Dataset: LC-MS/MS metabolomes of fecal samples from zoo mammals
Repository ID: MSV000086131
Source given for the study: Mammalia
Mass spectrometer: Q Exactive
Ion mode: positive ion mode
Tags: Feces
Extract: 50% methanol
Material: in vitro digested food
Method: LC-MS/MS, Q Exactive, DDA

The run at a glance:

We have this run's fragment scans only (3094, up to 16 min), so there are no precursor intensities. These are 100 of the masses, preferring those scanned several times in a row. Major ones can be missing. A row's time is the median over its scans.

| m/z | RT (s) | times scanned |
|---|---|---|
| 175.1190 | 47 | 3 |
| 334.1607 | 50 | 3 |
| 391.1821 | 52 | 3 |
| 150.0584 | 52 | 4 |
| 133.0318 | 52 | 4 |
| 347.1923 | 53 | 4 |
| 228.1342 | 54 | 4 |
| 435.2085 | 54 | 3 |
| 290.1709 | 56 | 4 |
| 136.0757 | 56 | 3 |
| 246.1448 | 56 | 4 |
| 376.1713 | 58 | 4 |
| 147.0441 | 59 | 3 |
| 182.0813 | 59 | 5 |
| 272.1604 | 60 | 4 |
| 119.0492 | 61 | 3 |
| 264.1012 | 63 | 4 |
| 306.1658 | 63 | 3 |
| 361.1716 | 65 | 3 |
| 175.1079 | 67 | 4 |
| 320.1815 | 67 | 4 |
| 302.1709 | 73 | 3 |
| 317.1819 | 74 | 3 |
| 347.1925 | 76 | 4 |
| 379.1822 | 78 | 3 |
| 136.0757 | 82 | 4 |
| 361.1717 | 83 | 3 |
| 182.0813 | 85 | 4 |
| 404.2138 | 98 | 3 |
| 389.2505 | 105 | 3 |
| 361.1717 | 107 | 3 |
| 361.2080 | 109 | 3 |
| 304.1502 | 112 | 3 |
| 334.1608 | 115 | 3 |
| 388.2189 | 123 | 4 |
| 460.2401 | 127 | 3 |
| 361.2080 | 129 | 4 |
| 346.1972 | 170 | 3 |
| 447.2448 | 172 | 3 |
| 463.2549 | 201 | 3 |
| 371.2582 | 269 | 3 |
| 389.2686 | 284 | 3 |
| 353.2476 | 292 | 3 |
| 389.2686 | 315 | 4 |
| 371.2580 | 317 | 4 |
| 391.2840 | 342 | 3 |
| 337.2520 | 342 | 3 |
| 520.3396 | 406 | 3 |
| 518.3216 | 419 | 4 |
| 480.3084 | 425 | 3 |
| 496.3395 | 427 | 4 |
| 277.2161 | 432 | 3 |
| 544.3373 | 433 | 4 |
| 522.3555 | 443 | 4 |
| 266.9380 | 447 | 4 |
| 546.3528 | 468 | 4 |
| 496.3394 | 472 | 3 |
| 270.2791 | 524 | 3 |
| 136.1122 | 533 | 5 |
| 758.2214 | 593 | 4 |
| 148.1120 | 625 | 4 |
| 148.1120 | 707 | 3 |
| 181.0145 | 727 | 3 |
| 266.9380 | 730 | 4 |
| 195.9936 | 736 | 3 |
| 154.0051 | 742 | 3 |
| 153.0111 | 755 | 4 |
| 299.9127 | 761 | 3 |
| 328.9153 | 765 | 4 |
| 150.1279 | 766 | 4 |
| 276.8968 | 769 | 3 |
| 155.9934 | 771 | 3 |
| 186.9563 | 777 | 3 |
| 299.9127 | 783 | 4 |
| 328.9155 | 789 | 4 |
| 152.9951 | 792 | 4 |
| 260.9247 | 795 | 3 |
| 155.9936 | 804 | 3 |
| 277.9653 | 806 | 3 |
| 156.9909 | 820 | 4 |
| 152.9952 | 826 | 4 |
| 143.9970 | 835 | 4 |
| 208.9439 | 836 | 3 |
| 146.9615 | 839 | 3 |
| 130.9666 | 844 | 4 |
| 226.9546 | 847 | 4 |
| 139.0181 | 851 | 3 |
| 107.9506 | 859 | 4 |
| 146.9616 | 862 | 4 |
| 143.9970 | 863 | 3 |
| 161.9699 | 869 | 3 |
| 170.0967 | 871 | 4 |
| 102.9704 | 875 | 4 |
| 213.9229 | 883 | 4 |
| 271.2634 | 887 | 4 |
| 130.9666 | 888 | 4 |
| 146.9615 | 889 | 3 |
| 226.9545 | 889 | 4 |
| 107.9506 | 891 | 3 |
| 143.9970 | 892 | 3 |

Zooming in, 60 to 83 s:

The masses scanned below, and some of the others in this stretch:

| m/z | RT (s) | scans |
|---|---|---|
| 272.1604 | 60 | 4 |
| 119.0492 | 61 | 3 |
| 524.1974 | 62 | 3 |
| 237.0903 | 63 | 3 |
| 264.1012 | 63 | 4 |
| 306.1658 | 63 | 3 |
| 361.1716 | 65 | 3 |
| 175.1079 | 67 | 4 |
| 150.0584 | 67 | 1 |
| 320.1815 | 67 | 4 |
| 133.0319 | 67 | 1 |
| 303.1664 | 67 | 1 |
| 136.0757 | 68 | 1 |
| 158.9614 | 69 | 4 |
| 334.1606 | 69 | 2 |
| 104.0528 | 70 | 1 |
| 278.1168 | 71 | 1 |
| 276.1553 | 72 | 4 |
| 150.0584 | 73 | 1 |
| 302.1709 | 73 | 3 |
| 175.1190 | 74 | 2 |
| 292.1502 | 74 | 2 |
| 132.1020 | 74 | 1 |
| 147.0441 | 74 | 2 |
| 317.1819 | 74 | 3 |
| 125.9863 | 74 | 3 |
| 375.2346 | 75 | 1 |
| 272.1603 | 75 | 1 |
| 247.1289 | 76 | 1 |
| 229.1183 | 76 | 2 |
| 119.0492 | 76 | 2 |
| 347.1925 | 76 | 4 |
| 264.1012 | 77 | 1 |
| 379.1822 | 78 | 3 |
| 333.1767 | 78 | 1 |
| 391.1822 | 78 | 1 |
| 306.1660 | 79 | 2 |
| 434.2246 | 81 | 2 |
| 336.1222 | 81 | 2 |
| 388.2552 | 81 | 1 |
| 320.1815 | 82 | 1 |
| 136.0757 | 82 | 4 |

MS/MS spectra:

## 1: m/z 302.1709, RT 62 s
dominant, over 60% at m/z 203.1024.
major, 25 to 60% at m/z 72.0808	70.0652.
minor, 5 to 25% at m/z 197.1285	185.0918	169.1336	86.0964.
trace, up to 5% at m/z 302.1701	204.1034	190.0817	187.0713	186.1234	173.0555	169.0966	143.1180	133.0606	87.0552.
Tentatively Val-Pro-Ser, CC(C)C(N)C(=O)N1CCCC1C(=O)NC(CO)C(=O)O or a related isomer (C13H23N3O5, [M+H]+). (p = 0.59).
Assigned peaks:
70.0652 C4H8N+
72.0808 C4H10N+
86.0964 C5H12N+
133.0606 C4H9N2O3+ (loss of C9H15NO2)
143.1180 C7H15N2O+ (loss of C6H9NO4)
169.1336 C9H17N2O+ (loss of C4H7NO4)
185.0918 C8H13N2O3+ (loss of C5H11NO2)
197.1285 C10H17N2O2+ (loss of C3H7NO3)
203.1024 C8H15N2O4+ (loss of C5H9NO)
302.1701 precursor

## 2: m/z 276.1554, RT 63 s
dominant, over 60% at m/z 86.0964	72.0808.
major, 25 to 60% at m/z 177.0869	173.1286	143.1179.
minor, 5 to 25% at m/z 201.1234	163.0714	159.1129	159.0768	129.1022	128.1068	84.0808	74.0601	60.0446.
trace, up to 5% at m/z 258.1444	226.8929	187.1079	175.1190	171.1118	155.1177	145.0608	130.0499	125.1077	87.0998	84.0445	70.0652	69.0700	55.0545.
C11H22N3O5+; most likely C11H21N3O5 as [M+H]+. No structure assigned. (p = 0.97).
Assigned peaks:
60.0446 C2H6NO+
72.0808 C4H10N+
74.0601 C3H8NO+
84.0445 C4H6NO+ (loss of C7H16N2O4)
84.0808 C5H10N+ (loss of C6H12N2O5)
86.0964 C5H12N+ (loss of C6H10N2O5)
128.1068 C7H14NO+ (loss of C4H8N2O4)
129.1022 C6H13N2O+ (loss of C5H9NO4)
143.1179 C7H15N2O+ (loss of C4H7NO4)
155.1177 C8H15N2O+ (loss of C3H7NO4)
159.0768 C6H11N2O3+ (loss of C5H11NO2)
159.1129 C7H15N2O2+ (loss of C4H7NO3)
163.0714 C5H11N2O4+ (loss of C6H11NO)
173.1286 C8H17N2O2+ (loss of C3H5NO3)
177.0869 C6H13N2O4+ (loss of C5H9NO)
201.1234 C9H17N2O3+ (loss of C2H5NO2)
258.1444 C11H20N3O4+ (loss of H2O)

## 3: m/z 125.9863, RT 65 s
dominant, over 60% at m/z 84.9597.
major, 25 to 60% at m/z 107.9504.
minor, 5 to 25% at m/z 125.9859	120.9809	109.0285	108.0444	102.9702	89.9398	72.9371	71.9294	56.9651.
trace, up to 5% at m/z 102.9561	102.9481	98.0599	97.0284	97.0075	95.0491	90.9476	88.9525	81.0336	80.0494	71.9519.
Reads as inorganic or metal-containing ion. (p = 0.80)

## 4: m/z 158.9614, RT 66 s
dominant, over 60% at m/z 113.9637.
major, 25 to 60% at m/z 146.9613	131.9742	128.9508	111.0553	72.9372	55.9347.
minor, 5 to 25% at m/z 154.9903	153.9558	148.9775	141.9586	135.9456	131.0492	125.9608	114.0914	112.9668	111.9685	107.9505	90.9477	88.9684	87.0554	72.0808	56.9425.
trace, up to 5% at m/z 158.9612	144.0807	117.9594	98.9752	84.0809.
Reads as salt cluster ion. (p = 0.80)

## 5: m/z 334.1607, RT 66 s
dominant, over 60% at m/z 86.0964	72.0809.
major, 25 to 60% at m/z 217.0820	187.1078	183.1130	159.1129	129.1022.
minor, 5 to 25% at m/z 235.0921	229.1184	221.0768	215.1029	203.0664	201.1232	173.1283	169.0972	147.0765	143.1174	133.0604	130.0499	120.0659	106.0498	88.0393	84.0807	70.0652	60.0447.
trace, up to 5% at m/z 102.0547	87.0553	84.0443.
C13H24N3O7+; most likely C13H23N3O7 as [M+H]+. No structure assigned. (p = 0.97).
Chance of each structure for C13H23N3O7 [M+H]+:
0.06 Val-Glu-Ser, CC(C)C(N)C(=O)NC(CCC(=O)O)C(=O)NC(CO)C(=O)O
0.04 Glu-Val-Ser, CC(C)C(NC(=O)C(N)CCC(=O)O)C(=O)NC(CO)C(=O)O
0.90 something else
Assigned peaks:
60.0447 C2H6NO+
70.0652 C4H8N+
72.0809 C4H10N+
84.0807 C5H10N+
86.0964 C5H12N+
88.0393 C3H6NO2+
106.0498 C3H8NO3+
120.0659 C4H10NO3+
129.1022 C6H13N2O+
130.0499 C5H8NO3+
133.0604 C4H9N2O3+
143.1174 C7H15N2O+ (loss of C6H9NO6)
147.0765 C5H11N2O3+ (loss of C8H13NO4)
159.1129 C7H15N2O2+ (loss of C6H9NO5)
169.0972 C8H13N2O2+ (loss of C5H11NO5)
173.1283 C8H17N2O2+ (loss of C5H7NO5)
183.1130 C9H15N2O2+ (loss of C4H9NO5)
187.1078 C8H15N2O3+ (loss of C5H9NO4)
201.1232 C9H17N2O3+ (loss of C4H7NO4)
203.0664 C7H11N2O5+ (loss of C6H13NO2)
215.1029 C9H15N2O4+ (loss of C4H9NO3)
217.0820 C8H13N2O5+ (loss of C5H11NO2)
221.0768 C7H13N2O6+ (loss of C6H11NO)
229.1184 C10H17N2O4+ (loss of C3H7NO3)
235.0921 C8H15N2O6+ (loss of C5H9NO)

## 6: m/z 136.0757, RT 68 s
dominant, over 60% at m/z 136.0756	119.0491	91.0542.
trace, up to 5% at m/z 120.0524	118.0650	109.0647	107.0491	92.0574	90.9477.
Composition C8H10NO+; not identified further. May be an in-source fragment. (p = 1.00).
Assigned peaks:
91.0542 C7H7+ (loss of CH3NO)
118.0650 C8H8N+ (loss of H2O)
119.0491 C8H7O+ (loss of NH3)
136.0756 precursor

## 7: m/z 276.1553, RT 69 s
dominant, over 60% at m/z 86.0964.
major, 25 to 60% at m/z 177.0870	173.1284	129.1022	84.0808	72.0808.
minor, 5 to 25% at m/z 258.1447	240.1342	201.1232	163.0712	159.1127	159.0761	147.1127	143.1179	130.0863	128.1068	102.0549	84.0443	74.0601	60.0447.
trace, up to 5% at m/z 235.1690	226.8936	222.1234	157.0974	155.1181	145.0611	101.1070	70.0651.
C11H22N3O5+; most likely C11H21N3O5 as [M+H]+. No structure assigned. (p = 0.97).
Assigned peaks:
60.0447 C2H6NO+
72.0808 C4H10N+
74.0601 C3H8NO+
84.0443 C4H6NO+ (loss of C7H16N2O4)
84.0808 C5H10N+ (loss of C6H12N2O5)
86.0964 C5H12N+ (loss of C6H10N2O5)
101.1070 C5H13N2+ (loss of C6H9NO5)
102.0549 C4H8NO2+ (loss of C7H14N2O3)
128.1068 C7H14NO+ (loss of C4H8N2O4)
129.1022 C6H13N2O+ (loss of C5H9NO4)
130.0863 C6H12NO2+ (loss of C5H10N2O3)
143.1179 C7H15N2O+ (loss of C4H7NO4)
145.0611 C5H9N2O3+ (loss of C6H13NO2)
147.1127 C6H15N2O2+ (loss of C5H7NO3)
155.1181 C8H15N2O+ (loss of C3H7NO4)
159.0761 C6H11N2O3+ (loss of C5H11NO2)
159.1127 C7H15N2O2+ (loss of C4H7NO3)
163.0712 C5H11N2O4+ (loss of C6H11NO)
173.1284 C8H17N2O2+ (loss of C3H5NO3)
177.0870 C6H13N2O4+ (loss of C5H9NO)
201.1232 C9H17N2O3+ (loss of C2H5NO2)
240.1342 C11H18N3O3+ (loss of 2 H2O)
258.1447 C11H20N3O4+ (loss of H2O)

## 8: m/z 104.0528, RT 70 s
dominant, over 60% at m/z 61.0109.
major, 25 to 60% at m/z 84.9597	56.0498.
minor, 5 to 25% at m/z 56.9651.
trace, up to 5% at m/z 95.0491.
Composition C4H10NS+; not identified further. May be an in-source fragment. (p = 1.00).
Assigned peaks:
56.0498 C3H6N+ (loss of CH4S)
61.0109 C2H5S+ (loss of C2H5N)

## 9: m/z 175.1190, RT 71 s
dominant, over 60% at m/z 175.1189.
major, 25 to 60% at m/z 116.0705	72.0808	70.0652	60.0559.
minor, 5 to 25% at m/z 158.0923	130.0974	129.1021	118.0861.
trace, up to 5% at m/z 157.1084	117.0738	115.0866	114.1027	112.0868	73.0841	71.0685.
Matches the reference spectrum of Arginine. Formula C6H14N4O2, ion [M+H]+, structure N=C(N)NCCCC(N)C(=O)O.
Assigned peaks:
70.0652 C4H8N+ (loss of C2H7N3O2)
72.0808 C4H10N+ (loss of C2H5N3O2)
112.0868 C5H10N3+ (loss of CH5NO2)
114.1027 C5H12N3+ (loss of CH3NO2)
115.0866 C5H11N2O+ (loss of CH4N2O)
116.0705 C5H10NO2+ from *CCCC(N)C(=O)O
130.0974 C5H12N3O+ (loss of CH3NO)
157.1084 C6H13N4O+ (loss of H2O)
158.0923 C6H12N3O2+ (loss of NH3)
175.1189 precursor

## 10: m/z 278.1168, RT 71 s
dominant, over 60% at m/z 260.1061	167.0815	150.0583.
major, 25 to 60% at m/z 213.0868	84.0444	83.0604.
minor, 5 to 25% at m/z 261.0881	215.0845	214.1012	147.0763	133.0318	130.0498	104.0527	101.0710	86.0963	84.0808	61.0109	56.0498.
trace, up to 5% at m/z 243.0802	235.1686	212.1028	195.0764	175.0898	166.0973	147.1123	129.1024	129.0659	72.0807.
Composition C10H20N3O4S+; not identified further. (p = 1.00).
Assigned peaks:
56.0498 C3H6N+
61.0109 C2H5S+
83.0604 C4H7N2+ (loss of C6H13NO4S)
84.0444 C4H6NO+ (loss of C6H14N2O3S)
84.0808 C5H10N+ (loss of C5H10N2O4S)
86.0963 C5H12N+ (loss of C5H8N2O4S)
101.0710 C4H9N2O+ (loss of C6H11NO3S)
104.0527 C4H10NS+ (loss of C6H10N2O4)
129.0659 C5H9N2O2+ (loss of C5H11NO2S)
129.1024 C6H13N2O+ (loss of C4H7NO3S)
130.0498 C5H8NO3+ (loss of C5H12N2OS)
133.0318 C5H9O2S+ (loss of C5H11N3O2)
147.0763 C5H11N2O3+ (loss of C5H9NOS)
150.0583 C5H12NO2S+ (loss of C5H8N2O2)
167.0815 C8H11N2O2+
213.0868 C9H13N2O4+
214.1012 C9H16N3OS+ (loss of CH2O2 + H2O)
215.0845 C9H15N2O2S+ (loss of CH5NO2)
243.0802 C10H15N2O3S+ (loss of H2O + NH3)
260.1061 C10H18N3O3S+ (loss of H2O)

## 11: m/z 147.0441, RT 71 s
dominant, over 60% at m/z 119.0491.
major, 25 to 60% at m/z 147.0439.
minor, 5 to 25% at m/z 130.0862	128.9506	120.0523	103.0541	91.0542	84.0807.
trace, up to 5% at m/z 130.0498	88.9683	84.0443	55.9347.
Mass differences fit CO to 119.0491. Low-mass fragments fit 103.0541 C8H7+, 91.0542 C7H7+, 84.0807 C5H10N+.

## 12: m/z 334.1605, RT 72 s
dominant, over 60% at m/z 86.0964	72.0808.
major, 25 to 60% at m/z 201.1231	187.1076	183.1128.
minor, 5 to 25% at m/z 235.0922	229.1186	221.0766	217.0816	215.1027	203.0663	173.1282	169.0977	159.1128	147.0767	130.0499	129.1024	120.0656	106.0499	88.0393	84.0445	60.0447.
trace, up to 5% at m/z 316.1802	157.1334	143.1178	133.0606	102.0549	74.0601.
C13H24N3O7+; most likely C13H23N3O7 as [M+H]+. No structure assigned. (p = 0.97).
Chance of each structure for C13H23N3O7 [M+H]+:
0.06 Val-Glu-Ser, CC(C)C(N)C(=O)NC(CCC(=O)O)C(=O)NC(CO)C(=O)O
0.04 Glu-Val-Ser, CC(C)C(NC(=O)C(N)CCC(=O)O)C(=O)NC(CO)C(=O)O
0.90 something else
Assigned peaks:
60.0447 C2H6NO+
72.0808 C4H10N+
84.0445 C4H6NO+
86.0964 C5H12N+
88.0393 C3H6NO2+
106.0499 C3H8NO3+
120.0656 C4H10NO3+
129.1024 C6H13N2O+
130.0499 C5H8NO3+
147.0767 C5H11N2O3+ (loss of C8H13NO4)
159.1128 C7H15N2O2+ (loss of C6H9NO5)
169.0977 C8H13N2O2+ (loss of C5H11NO5)
173.1282 C8H17N2O2+ (loss of C5H7NO5)
183.1128 C9H15N2O2+ (loss of C4H9NO5)
187.1076 C8H15N2O3+ (loss of C5H9NO4)
201.1231 C9H17N2O3+ (loss of C4H7NO4)
203.0663 C7H11N2O5+ (loss of C6H13NO2)
215.1027 C9H15N2O4+ (loss of C4H9NO3)
217.0816 C8H13N2O5+ (loss of C5H11NO2)
221.0766 C7H13N2O6+ (loss of C6H11NO)
229.1186 C10H17N2O4+ (loss of C3H7NO3)
235.0922 C8H15N2O6+ (loss of C5H9NO)

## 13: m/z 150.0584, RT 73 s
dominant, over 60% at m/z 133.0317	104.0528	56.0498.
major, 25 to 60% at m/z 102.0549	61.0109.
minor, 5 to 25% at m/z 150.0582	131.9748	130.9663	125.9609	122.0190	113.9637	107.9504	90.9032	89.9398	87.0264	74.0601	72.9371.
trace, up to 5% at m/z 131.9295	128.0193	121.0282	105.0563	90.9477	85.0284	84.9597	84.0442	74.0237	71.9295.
[M+H]+ of C5H11NO2S, probably Methionine, CSCCC(N)C(=O)O. (p = 0.89).
Chance of each structure for C5H11NO2S [M+H]+:
0.89 Methionine, CSCCC(N)C(=O)O
0.11 something else
Assigned peaks:
56.0498 C3H6N+ (loss of C2H6O2S)
61.0109 C2H5S+ (loss of C3H7NO2)
74.0601 C3H8NO+ (loss of C2H4OS)
87.0264 C4H7S+ (loss of CH5NO2)
102.0549 C4H8NO2+ (loss of CH4S)
104.0528 C4H10NS+ (loss of CH2O2)
133.0317 C5H9O2S+ (loss of NH3)
150.0582 precursor

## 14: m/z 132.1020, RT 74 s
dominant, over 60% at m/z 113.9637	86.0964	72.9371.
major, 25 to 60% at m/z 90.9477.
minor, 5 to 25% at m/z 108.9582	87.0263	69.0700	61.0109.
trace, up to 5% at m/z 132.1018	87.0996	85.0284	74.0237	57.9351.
Composition C6H14NO2+; not identified further. May be an in-source fragment. Much of the strong signal is not assigned to this ion.

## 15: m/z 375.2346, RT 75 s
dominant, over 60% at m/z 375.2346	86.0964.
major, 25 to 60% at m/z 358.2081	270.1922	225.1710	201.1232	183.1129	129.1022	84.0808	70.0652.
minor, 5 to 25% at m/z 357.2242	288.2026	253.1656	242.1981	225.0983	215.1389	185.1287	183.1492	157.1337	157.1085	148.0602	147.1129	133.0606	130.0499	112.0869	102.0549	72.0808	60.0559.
Ion formula probably C15H31N6O5+. This spectrum alone may not be enough to confirm it. (p = 0.52).
Assigned peaks:
70.0652 C4H8N+
72.0808 C4H10N+
84.0808 C5H10N+
86.0964 C5H12N+
102.0549 C4H8NO2+
112.0869 C5H10N3+
129.1022 C6H13N2O+
130.0499 C5H8NO3+
133.0606 C4H9N2O3+
147.1129 C6H15N2O2+
148.0602 C5H10NO4+
157.1085 C6H13N4O+
157.1337 C8H17N2O+
183.1129 C9H15N2O2+ (loss of C6H16N4O3)
183.1492 C10H19N2O+ (loss of C5H12N4O4)
185.1287 C9H17N2O2+ (loss of C6H14N4O3)
201.1232 C9H17N2O3+ (loss of C6H14N4O2)
215.1389 C10H19N2O3+ (loss of C5H12N4O2)
225.1710 C11H21N4O+ (loss of C4H10N2O4)
242.1981 C11H24N5O+ (loss of C4H7NO4)
253.1656 C12H21N4O2+ (loss of C3H10N2O3)
270.1922 C12H24N5O2+ (loss of C3H7NO3)
288.2026 C12H26N5O3+ (loss of C3H5NO2)
357.2242 C15H29N6O4+ (loss of H2O)
358.2081 C15H28N5O5+ (loss of NH3)
375.2346 precursor

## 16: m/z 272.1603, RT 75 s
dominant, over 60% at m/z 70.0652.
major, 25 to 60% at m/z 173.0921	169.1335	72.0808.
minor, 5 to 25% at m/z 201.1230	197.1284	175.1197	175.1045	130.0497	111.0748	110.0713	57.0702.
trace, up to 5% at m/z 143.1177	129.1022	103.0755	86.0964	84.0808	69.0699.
[M+H]+ of C12H21N3O4; probably Pro-Val-Gly, CC(C)C(NC(=O)C1CCCN1)C(=O)NCC(=O)O or a near isomer. (p = 0.76).
Assigned peaks:
57.0702 C4H9+
70.0652 C4H8N+
72.0808 C4H10N+
84.0808 C5H10N+ (loss of C7H12N2O4)
110.0713 C5H8N3+ (loss of C7H14O4)
130.0497 C5H8NO3+ (loss of C7H14N2O)
169.1335 C9H17N2O+ (loss of C3H5NO3)
173.0921 C7H13N2O3+ (loss of C5H9NO)
197.1284 C10H17N2O2+ (loss of C2H5NO2)
201.1230 C9H17N2O3+ (loss of C3H5NO)

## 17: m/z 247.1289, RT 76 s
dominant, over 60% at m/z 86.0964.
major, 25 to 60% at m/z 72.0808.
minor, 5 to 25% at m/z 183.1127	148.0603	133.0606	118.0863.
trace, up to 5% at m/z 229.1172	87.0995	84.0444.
Level 3: related to the [M+H]+ ion of Leu-Glu, CC(C)CC(N)C(=O)NC(CCC(=O)O)C(=O)O, with -CH2 (-14.0157 Da). Ion C10H19N2O5+, neutral C10H18N2O5. Probably one CH2 fewer (demethylated form or lower homolog); the site is not known. Treat the relationship as a lead only.
Assigned peaks:
72.0808 C4H10N+ (loss of C6H9NO5)
84.0444 C4H6NO+ (loss of C6H13NO4)
86.0964 C5H12N+ (loss of C5H7NO5)
118.0863 C5H12NO2+ (loss of C5H7NO3)
133.0606 C4H9N2O3+ (loss of C6H10O2)
148.0603 C5H10NO4+ (loss of C5H9NO)
229.1172 C10H17N2O4+ (loss of H2O)

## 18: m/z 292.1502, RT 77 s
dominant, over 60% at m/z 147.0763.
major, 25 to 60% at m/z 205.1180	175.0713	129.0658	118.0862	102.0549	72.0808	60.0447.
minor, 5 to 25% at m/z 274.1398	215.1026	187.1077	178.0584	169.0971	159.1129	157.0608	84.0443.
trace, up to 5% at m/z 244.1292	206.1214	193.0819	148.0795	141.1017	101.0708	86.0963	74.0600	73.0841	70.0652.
Tentatively Ser-Ser-Val, CC(C)C(NC(=O)C(CO)NC(=O)C(N)CO)C(=O)O or a related isomer (C11H21N3O6, [M+H]+). (p = 0.51).
Chance of each structure for C11H21N3O6 [M+H]+:
0.39 Ser-Ser-Val, CC(C)C(NC(=O)C(CO)NC(=O)C(N)CO)C(=O)O
0.61 something else
Assigned peaks:
60.0447 C2H6NO+
72.0808 C4H10N+
84.0443 C4H6NO+
101.0708 C4H9N2O+ (loss of C7H13NO5)
102.0549 C4H8NO2+ (loss of C7H14N2O4)
118.0862 C5H12NO2+ (loss of C6H10N2O4)
129.0658 C5H9N2O2+ (loss of C6H13NO4)
147.0763 C5H11N2O3+ (loss of C6H11NO3)
157.0608 C6H9N2O3+ (loss of C5H13NO3)
159.1129 C7H15N2O2+ (loss of C4H7NO4)
169.0971 C8H13N2O2+ (loss of C3H9NO4)
175.0713 C6H11N2O4+ (loss of C5H11NO2)
187.1077 C8H15N2O3+ (loss of C3H7NO3)
205.1180 C8H17N2O4+ (loss of C3H5NO2)
215.1026 C9H15N2O4+ (loss of C2H7NO2)
274.1398 C11H20N3O5+ (loss of H2O)

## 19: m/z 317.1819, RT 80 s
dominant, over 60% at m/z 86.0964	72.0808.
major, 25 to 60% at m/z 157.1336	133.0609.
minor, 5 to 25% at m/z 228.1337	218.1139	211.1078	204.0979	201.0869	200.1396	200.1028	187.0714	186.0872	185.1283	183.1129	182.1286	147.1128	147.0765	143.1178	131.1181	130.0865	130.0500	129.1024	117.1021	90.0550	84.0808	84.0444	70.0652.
C13H25N4O5+; most likely C13H24N4O5 as [M+H]+. No structure assigned. (p = 0.99).
Assigned peaks:
70.0652 C4H8N+
72.0808 C4H10N+
84.0444 C4H6NO+
84.0808 C5H10N+
86.0964 C5H12N+
90.0550 C3H8NO2+
117.1021 C5H13N2O+
129.1024 C6H13N2O+ (loss of C7H12N2O4)
130.0500 C5H8NO3+ (loss of C8H17N3O2)
130.0865 C6H12NO2+ (loss of C7H13N3O3)
131.1181 C6H15N2O+ (loss of C7H10N2O4)
133.0609 C4H9N2O3+ (loss of C9H16N2O2)
143.1178 C7H15N2O+ (loss of C6H10N2O4)
147.0765 C5H11N2O3+ (loss of C8H14N2O2)
147.1128 C6H15N2O2+ (loss of C7H10N2O3)
157.1336 C8H17N2O+ (loss of C5H8N2O4)
182.1286 C9H16N3O+ (loss of C4H9NO4)
183.1129 C9H15N2O2+ (loss of C4H10N2O3)
185.1283 C9H17N2O2+ (loss of C4H8N2O3)
186.0872 C7H12N3O3+ (loss of C6H13NO2)
187.0714 C7H11N2O4+ (loss of C6H14N2O)
200.1028 C8H14N3O3+ (loss of C5H11NO2)
200.1396 C9H18N3O2+ (loss of C4H7NO3)
201.0869 C8H13N2O4+ (loss of C5H12N2O)
204.0979 C7H14N3O4+ (loss of C6H11NO)
211.1078 C10H15N2O3+ (loss of C3H10N2O2)
218.1139 C8H16N3O4+ (loss of C5H9NO)
228.1337 C10H18N3O3+ (loss of C3H7NO2)

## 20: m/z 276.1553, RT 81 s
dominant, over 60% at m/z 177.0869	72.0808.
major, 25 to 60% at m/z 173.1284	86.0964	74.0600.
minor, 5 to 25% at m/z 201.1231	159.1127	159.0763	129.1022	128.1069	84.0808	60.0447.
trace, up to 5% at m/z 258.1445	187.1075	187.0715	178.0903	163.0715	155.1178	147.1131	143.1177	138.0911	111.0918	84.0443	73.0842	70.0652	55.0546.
C11H22N3O5+; most likely C11H21N3O5 as [M+H]+. No structure assigned. (p = 0.97).
Chance of each structure for C11H21N3O5 [M+H]+:
0.44 Val-Thr-Gly, CC(C)C(N)C(=O)NC(C(=O)NCC(=O)O)C(C)O
0.56 something else
Assigned peaks:
55.0546 C4H7+
60.0447 C2H6NO+
70.0652 C4H8N+
72.0808 C4H10N+
74.0600 C3H8NO+
84.0808 C5H10N+ (loss of C6H12N2O5)
86.0964 C5H12N+ (loss of C6H10N2O5)
128.1069 C7H14NO+ (loss of C4H8N2O4)
129.1022 C6H13N2O+ (loss of C5H9NO4)
155.1178 C8H15N2O+ (loss of C3H7NO4)
159.0763 C6H11N2O3+ (loss of C5H11NO2)
159.1127 C7H15N2O2+ (loss of C4H7NO3)
163.0715 C5H11N2O4+ (loss of C6H11NO)
173.1284 C8H17N2O2+ (loss of C3H5NO3)
177.0869 C6H13N2O4+ (loss of C5H9NO)
187.0715 C7H11N2O4+ (loss of C4H11NO)
201.1231 C9H17N2O3+ (loss of C2H5NO2)
258.1445 C11H20N3O4+ (loss of H2O)

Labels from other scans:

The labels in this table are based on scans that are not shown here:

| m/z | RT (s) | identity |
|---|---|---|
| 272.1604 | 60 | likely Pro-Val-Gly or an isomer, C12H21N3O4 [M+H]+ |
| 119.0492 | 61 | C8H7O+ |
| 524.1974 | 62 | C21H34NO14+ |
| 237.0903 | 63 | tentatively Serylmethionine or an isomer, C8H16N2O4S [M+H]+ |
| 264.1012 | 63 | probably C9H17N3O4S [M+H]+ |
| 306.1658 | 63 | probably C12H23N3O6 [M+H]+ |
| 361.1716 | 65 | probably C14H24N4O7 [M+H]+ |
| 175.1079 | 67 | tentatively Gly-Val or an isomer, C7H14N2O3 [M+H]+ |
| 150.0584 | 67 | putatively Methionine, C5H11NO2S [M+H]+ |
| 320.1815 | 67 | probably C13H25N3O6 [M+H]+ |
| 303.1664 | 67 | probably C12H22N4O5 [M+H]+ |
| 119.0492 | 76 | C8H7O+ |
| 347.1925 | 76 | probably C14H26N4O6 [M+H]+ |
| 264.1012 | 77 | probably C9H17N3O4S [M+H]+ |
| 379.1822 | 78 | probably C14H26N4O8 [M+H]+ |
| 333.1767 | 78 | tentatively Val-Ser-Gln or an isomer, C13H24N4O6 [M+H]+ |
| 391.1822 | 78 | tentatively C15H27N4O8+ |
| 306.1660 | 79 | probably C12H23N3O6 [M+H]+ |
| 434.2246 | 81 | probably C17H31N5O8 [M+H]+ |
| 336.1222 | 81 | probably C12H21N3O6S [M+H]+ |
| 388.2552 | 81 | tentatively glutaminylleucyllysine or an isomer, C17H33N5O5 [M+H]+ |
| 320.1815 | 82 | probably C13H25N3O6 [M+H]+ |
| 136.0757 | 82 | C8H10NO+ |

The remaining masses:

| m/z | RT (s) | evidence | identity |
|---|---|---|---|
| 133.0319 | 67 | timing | probably [M+H-NH3]+ of the molecule that gives 150.0584 (putatively Methionine) |
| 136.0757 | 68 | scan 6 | C8H10NO+ |
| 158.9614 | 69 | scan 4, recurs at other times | probably a salt cluster ion (perhaps background, or a peak's tail) |
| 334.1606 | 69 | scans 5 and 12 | probably C13H23N3O7 [M+H]+ |
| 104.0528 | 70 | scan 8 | C4H10NS+ |
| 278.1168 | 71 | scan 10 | C10H20N3O4S+ |
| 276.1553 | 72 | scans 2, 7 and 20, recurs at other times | probably C11H21N3O5 [M+H]+ (perhaps background, or a peak's tail) |
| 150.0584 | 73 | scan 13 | likely Methionine, C5H11NO2S [M+H]+ |
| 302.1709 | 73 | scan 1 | tentatively Val-Pro-Ser or an isomer, C13H23N3O5 [M+H]+ |
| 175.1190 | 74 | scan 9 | putatively Arginine, C6H14N4O2 [M+H]+ |
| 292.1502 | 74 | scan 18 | tentatively Ser-Ser-Val or an isomer, C11H21N3O6 [M+H]+ |
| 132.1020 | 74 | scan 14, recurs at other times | probably C6H14NO2+ (the spectrum may be mixed) (perhaps background, or a peak's tail) |
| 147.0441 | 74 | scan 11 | unknown |
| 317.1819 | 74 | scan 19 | probably C13H24N4O5 [M+H]+ |
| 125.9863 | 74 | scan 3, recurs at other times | probably an inorganic or metal-containing ion (perhaps background, or a peak's tail) |
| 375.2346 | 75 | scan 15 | tentatively C15H31N6O5+ |
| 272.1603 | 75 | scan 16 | likely Pro-Val-Gly or an isomer, C12H21N3O4 [M+H]+ |
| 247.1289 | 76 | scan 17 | probably C10H18N2O5 [M+H]+ |
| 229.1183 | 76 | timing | probably [M+H-H2O]+ of the molecule that gives 247.1289 (C10H18N2O5) |

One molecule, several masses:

- At 67 s, 2 masses probably come from one molecule, putatively Methionine (C5H11NO2S): 150.0584 [M+H]+ and 133.0319 [M+H-NH3]+.
- At 76 s, 2 masses probably come from one molecule, C10H18N2O5: 247.1289 [M+H]+ and 229.1183 [M+H-H2O]+.